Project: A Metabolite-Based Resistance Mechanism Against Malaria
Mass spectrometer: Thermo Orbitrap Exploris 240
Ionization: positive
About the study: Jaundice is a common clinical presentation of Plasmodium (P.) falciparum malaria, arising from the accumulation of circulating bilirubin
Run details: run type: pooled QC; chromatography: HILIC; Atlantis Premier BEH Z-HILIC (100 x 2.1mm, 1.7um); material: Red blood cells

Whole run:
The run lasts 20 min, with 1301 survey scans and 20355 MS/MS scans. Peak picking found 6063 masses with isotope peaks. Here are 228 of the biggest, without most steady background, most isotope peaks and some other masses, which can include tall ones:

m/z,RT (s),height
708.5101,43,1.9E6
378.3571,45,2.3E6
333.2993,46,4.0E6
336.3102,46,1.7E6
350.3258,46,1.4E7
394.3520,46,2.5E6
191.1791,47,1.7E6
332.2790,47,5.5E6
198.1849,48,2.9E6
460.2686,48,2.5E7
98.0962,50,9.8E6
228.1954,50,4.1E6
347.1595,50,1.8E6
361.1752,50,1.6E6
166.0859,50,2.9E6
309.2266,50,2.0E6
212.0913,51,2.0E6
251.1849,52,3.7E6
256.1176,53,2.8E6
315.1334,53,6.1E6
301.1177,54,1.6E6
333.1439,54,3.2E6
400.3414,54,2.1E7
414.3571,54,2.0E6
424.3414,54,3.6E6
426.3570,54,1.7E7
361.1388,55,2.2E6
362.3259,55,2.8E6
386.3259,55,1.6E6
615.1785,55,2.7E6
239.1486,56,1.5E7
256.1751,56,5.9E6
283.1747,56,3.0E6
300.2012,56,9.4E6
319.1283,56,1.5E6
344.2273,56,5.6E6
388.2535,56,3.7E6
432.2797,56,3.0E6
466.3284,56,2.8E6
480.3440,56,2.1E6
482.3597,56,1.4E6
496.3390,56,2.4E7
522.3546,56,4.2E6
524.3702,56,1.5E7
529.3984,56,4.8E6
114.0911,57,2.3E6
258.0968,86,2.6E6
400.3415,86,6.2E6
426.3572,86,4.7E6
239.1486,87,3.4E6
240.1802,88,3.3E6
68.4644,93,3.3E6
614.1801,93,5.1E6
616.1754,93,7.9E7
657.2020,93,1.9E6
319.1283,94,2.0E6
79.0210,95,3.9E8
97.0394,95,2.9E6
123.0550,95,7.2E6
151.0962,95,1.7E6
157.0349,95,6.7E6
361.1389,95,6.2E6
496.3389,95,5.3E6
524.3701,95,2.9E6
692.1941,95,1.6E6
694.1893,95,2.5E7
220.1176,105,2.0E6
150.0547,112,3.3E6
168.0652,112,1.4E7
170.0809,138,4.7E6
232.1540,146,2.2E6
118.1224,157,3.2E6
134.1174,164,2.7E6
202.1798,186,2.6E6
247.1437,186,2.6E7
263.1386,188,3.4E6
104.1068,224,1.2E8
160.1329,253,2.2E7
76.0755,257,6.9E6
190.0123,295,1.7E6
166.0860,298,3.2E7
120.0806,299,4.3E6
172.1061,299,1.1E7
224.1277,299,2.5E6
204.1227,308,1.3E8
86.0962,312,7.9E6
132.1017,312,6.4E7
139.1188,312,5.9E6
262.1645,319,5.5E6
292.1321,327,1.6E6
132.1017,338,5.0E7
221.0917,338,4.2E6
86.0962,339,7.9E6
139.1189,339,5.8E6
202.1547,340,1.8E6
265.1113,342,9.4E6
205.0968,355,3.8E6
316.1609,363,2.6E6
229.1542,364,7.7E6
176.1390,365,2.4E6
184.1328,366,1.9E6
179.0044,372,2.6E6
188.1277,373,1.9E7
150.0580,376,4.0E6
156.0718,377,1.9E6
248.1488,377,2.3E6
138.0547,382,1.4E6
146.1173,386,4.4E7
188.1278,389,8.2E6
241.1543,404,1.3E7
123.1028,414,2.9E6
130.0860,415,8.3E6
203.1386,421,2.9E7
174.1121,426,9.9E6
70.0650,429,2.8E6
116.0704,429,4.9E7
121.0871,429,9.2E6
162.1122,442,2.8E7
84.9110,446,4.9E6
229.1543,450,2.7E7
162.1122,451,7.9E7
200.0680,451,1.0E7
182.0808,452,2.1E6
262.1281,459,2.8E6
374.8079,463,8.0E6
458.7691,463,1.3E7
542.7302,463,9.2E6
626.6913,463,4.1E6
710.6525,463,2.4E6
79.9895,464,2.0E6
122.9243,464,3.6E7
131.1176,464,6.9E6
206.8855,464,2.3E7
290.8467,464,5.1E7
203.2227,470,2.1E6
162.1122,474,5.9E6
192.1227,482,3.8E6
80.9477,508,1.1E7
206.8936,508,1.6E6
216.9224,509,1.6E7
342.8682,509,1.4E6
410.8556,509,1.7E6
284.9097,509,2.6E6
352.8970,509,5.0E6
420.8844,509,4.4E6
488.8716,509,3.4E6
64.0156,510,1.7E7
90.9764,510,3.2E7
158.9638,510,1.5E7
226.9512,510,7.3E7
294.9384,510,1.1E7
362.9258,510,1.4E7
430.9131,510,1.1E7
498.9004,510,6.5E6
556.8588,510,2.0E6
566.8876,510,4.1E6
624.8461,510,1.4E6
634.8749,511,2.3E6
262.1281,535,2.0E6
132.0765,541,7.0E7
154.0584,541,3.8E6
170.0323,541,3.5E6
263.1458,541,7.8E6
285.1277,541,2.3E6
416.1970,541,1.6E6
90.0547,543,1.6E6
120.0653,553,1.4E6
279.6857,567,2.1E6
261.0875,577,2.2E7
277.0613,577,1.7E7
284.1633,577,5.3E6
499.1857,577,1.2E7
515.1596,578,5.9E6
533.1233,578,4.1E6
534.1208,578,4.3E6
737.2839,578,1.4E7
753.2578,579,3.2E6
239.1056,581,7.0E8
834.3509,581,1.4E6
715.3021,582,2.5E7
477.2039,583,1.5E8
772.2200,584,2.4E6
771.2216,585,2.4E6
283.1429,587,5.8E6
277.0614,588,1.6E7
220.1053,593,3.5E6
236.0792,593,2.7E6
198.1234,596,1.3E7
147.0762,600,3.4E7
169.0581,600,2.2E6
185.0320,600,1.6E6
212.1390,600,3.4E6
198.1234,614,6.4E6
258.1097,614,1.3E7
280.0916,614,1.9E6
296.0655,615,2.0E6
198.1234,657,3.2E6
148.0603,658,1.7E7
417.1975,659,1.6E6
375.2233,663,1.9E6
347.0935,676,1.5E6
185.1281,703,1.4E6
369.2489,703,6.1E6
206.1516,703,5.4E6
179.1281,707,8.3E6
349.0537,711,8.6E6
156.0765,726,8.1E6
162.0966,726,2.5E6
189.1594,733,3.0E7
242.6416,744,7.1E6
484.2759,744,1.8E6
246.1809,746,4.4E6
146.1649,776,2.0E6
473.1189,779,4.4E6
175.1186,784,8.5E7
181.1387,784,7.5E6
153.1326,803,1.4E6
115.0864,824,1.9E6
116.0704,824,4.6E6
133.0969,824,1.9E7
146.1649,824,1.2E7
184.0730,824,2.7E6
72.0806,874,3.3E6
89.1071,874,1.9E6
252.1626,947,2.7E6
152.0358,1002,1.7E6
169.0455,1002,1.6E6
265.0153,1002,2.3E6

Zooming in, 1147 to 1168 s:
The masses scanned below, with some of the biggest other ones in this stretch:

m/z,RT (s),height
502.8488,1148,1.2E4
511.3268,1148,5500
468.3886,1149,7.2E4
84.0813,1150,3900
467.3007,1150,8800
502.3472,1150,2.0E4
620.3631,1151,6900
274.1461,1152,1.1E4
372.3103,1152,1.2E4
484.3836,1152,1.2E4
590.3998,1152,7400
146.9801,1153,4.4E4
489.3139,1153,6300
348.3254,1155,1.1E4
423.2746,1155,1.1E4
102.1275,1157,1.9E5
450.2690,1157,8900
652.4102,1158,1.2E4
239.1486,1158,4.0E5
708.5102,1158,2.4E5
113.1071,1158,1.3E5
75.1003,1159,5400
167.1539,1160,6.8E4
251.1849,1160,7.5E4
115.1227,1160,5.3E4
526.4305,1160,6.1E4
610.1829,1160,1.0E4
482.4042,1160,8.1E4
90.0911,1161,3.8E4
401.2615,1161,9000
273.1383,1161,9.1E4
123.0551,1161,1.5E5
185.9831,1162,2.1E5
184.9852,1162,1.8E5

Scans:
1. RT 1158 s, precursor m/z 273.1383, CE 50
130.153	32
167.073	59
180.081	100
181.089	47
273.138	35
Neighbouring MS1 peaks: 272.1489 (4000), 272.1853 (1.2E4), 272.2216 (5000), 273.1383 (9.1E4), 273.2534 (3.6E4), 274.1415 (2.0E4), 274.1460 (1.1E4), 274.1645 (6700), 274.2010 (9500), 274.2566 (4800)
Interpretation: Best ion formula, uncertain: C19H17N2+.
Peak formulas, by exact mass:
- 167.073 C12H9N+•
- 180.081 C13H10N+
- 273.138 C19H17N2+ (precursor)

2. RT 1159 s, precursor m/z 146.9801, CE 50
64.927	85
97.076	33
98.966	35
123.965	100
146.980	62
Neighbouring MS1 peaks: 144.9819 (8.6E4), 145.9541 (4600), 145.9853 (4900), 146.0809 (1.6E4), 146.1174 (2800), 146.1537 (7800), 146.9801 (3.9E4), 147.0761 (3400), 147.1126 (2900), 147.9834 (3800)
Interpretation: Reads as inorganic or metal-containing ion.

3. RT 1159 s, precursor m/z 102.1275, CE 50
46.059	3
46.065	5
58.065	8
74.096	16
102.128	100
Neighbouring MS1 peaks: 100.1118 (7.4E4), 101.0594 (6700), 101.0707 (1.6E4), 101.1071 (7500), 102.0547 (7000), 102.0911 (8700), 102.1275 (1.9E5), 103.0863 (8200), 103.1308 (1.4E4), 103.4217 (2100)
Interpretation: Likely Triethylamine, CCN(CC)CC (C6H15N, [M+H]+). Likely class: Organonitrogen compounds.
Structure candidates for C6H15N [M+H]+, most likely first:
- Triethylamine, CCN(CC)CC (0.71)
- none of these (0.29)
Peak formulas, by exact mass:
- 46.065 C2H8N+
- 58.065 C3H8N+
- 74.096 C4H12N+
- 102.128 C6H16N+ (precursor)

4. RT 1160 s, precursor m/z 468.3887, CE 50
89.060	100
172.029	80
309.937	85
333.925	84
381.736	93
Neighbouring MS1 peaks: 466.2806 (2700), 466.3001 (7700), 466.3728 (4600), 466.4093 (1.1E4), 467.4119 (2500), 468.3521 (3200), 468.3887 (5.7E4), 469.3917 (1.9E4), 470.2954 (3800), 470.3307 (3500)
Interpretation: Best ion formula, uncertain: C24H54NO7+. This scan alone may not settle the call. Some main peaks are unassigned, so the spectrum may be mixed.

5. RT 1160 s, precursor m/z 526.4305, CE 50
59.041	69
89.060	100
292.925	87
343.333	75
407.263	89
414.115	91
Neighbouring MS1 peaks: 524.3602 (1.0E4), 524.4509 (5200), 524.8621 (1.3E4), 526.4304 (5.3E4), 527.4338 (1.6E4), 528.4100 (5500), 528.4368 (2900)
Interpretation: Best ion formula, uncertain: C27H60NO8+. This scan alone may not settle the call. Some main peaks are unassigned, so the spectrum may be mixed.

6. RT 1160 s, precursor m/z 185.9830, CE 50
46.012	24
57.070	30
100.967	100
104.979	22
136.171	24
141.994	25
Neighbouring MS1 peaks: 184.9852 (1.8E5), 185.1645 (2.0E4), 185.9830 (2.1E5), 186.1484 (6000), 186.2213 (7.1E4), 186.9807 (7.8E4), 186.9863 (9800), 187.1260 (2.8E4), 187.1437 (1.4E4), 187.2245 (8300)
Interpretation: Reads as inorganic or metal-containing ion. This scan alone may not settle the call.

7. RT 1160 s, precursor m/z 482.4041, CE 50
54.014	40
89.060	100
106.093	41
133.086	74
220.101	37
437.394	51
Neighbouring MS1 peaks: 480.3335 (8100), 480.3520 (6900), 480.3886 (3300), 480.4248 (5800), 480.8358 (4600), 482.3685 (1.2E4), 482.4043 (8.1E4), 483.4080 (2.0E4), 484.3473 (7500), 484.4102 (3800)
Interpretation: Likely formula C25H52O7 ([M+NH4]+, ion C25H56NO7+). This scan alone may not settle the call.
Structure candidates for C25H52O7 [M+NH4]+, most likely first:
- CCCCCCCCCCCCCOCCOCCOCCOCCOCCOCCO (0.46)
- CC(C)CCCCCCCCCCOCCOCCOCCOCCOCCOCCO (0.03)
- none of these (0.51)

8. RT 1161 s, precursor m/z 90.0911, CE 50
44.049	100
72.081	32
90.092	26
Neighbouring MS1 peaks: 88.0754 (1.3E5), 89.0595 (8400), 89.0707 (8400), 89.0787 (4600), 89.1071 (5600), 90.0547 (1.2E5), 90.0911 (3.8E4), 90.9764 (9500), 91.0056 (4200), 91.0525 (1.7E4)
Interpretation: Likely formula C4H11NO ([M+H]+, ion C4H12NO+). The spectrum may be mixed.
Structure candidates for C4H11NO [M+H]+, most likely first:
- Dimethylethanolamine, CN(C)CCO (0.40)
- 2-(ethylamino)ethanol, CCNCCO (0.12)
- 3-(methylamino)propan-1-ol, CNCCCO (0.04)
- none of these (0.44)
Peak formulas, by exact mass:
- 44.049 C2H6N+
- 72.081 C4H10N+
- 90.092 C4H12NO+ (precursor)

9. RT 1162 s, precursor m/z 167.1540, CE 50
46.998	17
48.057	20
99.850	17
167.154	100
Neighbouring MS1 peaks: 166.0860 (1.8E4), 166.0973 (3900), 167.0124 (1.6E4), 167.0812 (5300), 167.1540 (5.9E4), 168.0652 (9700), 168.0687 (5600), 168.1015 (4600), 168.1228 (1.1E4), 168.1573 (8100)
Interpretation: Best ion formula, uncertain: C10H19N2+.

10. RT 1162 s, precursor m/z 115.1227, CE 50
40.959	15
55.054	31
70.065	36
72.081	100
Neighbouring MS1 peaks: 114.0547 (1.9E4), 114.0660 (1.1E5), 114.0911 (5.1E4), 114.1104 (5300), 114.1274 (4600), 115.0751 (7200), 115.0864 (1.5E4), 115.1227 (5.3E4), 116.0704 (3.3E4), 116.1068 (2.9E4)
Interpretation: Likely formula C6H14N2 ([M+H]+, ion C6H15N2+).
Structure candidates for C6H14N2 [M+H]+, most likely first:
- 2,4,5-trimethylimidazolidine, CC1NC(C)C(C)N1 (0.05)
- 2-methyl-1,3-diazepane, CC1NCCCCN1 (0.04)
- N'-ethenylbutane-1,4-diamine, C=CNCCCCN (0.04)
- 2-(aziridin-1-yl)-2-methylpropan-1-amine, CC(C)(CN)N1CC1 (0.03)
- none of these (0.84)
Peak formulas, by exact mass:
- 55.054 C4H7+
- 70.065 C4H8N+
- 72.081 C4H10N+

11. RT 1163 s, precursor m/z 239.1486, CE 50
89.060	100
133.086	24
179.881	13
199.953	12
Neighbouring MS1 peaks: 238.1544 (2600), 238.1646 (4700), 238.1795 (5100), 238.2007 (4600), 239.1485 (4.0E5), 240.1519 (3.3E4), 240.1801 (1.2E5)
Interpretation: [M+H]+ of C10H22O6; best candidate, uncertain: pentaethylene glycol, OCCOCCOCCOCCOCCO.
Structure candidates for C10H22O6 [M+H]+, most likely first:
- pentaethylene glycol, OCCOCCOCCOCCOCCO (0.52)
- none of these (0.48)
Peak formulas, by exact mass:
- 89.060 C4H9O2+
- 133.086 C6H13O3+

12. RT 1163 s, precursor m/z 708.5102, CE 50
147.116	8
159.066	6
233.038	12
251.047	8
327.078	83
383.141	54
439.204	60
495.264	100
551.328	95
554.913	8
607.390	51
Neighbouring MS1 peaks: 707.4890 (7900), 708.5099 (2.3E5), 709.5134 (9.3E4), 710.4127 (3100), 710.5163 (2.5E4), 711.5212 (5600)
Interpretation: Unassigned.

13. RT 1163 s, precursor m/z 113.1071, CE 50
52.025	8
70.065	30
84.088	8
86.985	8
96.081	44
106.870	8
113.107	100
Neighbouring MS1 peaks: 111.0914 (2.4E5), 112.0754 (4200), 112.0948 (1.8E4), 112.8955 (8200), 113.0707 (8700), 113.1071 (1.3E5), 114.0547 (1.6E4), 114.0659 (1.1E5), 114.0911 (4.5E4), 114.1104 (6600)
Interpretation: Likely formula C6H12N2 ([M+H]+, ion C6H13N2+).
Peak formulas, by exact mass:
- 70.065 C4H8N+
- 96.081 C6H10N+
- 113.107 C6H13N2+ (precursor)

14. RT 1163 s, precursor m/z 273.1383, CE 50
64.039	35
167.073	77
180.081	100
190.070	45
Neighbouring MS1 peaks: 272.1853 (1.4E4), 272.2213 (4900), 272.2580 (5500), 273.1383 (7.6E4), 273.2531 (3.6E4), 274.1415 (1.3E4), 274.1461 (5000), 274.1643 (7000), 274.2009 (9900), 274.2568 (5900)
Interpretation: Composition C19H17N2+; not identified further. This scan alone may not settle the call.
Structure candidates for C19H16N2 [M+H]+, most likely first:
- 9-(2-pyridin-2-ylethyl)carbazole, c1ccc(CCn2c3ccccc3c3ccccc32)nc1 (0.07)
- 9-(2-pyridin-4-ylethyl)carbazole, c1ccc2c(c1)c1ccccc1n2CCc1ccncc1 (0.05)
- none of these (0.88)
Peak formulas, by exact mass:
- 167.073 C12H9N+•
- 180.081 C13H10N+

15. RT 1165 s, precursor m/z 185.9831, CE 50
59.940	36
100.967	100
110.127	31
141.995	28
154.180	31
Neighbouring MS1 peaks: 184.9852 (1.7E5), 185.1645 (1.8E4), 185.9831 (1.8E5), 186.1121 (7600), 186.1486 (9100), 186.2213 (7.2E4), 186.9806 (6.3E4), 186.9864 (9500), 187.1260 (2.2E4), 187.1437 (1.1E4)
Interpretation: Reads as inorganic or metal-containing ion. This scan alone may not settle the call.

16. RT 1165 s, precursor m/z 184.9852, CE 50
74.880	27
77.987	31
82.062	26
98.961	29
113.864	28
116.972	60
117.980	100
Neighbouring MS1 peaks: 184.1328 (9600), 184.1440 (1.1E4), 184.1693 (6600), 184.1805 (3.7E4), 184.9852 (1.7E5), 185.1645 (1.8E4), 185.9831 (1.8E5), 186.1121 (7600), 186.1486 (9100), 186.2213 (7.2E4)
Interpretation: Reads as inorganic or metal-containing ion.

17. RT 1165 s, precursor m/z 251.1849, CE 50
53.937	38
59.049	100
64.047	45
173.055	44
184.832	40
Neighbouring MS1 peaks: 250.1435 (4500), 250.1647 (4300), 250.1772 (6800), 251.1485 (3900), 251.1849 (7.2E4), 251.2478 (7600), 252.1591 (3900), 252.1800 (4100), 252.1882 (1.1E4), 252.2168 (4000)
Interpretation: Composition C12H27O5+; not identified further. This scan alone may not settle the call. Some main peaks are unassigned, so the spectrum may be mixed.

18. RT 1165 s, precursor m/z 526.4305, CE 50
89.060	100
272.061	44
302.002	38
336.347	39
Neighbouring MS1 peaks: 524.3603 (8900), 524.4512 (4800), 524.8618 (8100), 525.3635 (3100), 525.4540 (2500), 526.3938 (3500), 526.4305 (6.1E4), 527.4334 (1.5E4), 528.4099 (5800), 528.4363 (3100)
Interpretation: Best ion formula, uncertain: C27H60NO8+. This scan alone may not settle the call.

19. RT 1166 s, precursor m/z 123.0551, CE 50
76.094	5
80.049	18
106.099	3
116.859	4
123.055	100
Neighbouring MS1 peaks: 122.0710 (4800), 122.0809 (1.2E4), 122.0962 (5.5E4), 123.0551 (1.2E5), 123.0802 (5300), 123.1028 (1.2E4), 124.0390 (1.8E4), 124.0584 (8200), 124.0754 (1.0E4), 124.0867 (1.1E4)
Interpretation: Likely formula C6H6N2O ([M+H]+, ion C6H7N2O+).
Structure candidates for C6H6N2O [M+H]+, most likely first:
- Nicotinamide, NC(=O)c1cccnc1 (0.43)
- Isonicotinamide, NC(=O)c1ccncc1 (0.09)
- 4H-pyrrolo[1,2-e][1,2,5]oxadiazine, C1=NOc2cccn2C1 (0.07)
- none of these (0.41)
Peak formulas, by exact mass:
- 80.049 C5H6N+
- 123.055 C6H7N2O+ (precursor)

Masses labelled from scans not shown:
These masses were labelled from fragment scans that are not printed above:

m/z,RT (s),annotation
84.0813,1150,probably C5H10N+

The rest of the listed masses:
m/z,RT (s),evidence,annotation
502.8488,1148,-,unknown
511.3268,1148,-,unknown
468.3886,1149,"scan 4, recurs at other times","tentatively C24H54NO7+ (the spectrum may be mixed) (perhaps background, or a peak's tail)"
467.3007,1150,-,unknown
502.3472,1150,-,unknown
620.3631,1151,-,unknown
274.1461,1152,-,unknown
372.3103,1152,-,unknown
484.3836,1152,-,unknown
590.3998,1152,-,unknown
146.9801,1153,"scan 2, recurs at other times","probably an inorganic or metal-containing ion (perhaps background, or a peak's tail)"
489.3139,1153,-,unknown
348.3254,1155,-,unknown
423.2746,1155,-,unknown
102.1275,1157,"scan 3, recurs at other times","likely Triethylamine, C6H15N [M+H]+, usually a lab contaminant (perhaps background, or a peak's tail)"
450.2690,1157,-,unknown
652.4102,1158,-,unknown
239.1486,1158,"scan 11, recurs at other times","tentatively pentaethylene glycol, C10H22O6 [M+H]+, usually a lab contaminant (perhaps background, or a peak's tail)"
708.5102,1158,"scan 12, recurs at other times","unknown (perhaps background, or a peak's tail)"
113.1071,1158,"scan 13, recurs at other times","probably C6H12N2 [M+H]+ (perhaps background, or a peak's tail)"
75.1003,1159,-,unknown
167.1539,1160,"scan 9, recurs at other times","tentatively C10H19N2+ (perhaps background, or a peak's tail)"
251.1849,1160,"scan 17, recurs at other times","probably C12H27O5+ (the spectrum may be mixed) (perhaps background, or a peak's tail)"
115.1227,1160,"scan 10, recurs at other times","probably C6H14N2 [M+H]+ (perhaps background, or a peak's tail)"
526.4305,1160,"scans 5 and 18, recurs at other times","tentatively C27H60NO8+ (the spectrum may be mixed) (perhaps background, or a peak's tail)"
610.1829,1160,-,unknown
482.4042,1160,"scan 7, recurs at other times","probably C25H52O7 [M+NH4]+ (perhaps background, or a peak's tail)"
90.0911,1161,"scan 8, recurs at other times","probably C4H11NO [M+H]+ (the spectrum may be mixed) (perhaps background, or a peak's tail)"
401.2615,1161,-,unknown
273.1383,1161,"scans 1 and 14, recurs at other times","tentatively C19H17N2+ (perhaps background, or a peak's tail)"
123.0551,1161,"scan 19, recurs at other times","probably C6H6N2O [M+H]+ (perhaps background, or a peak's tail)"
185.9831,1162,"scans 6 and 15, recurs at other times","probably an inorganic or metal-containing ion (perhaps background, or a peak's tail)"
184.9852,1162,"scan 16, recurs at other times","probably an inorganic or metal-containing ion (perhaps background, or a peak's tail)"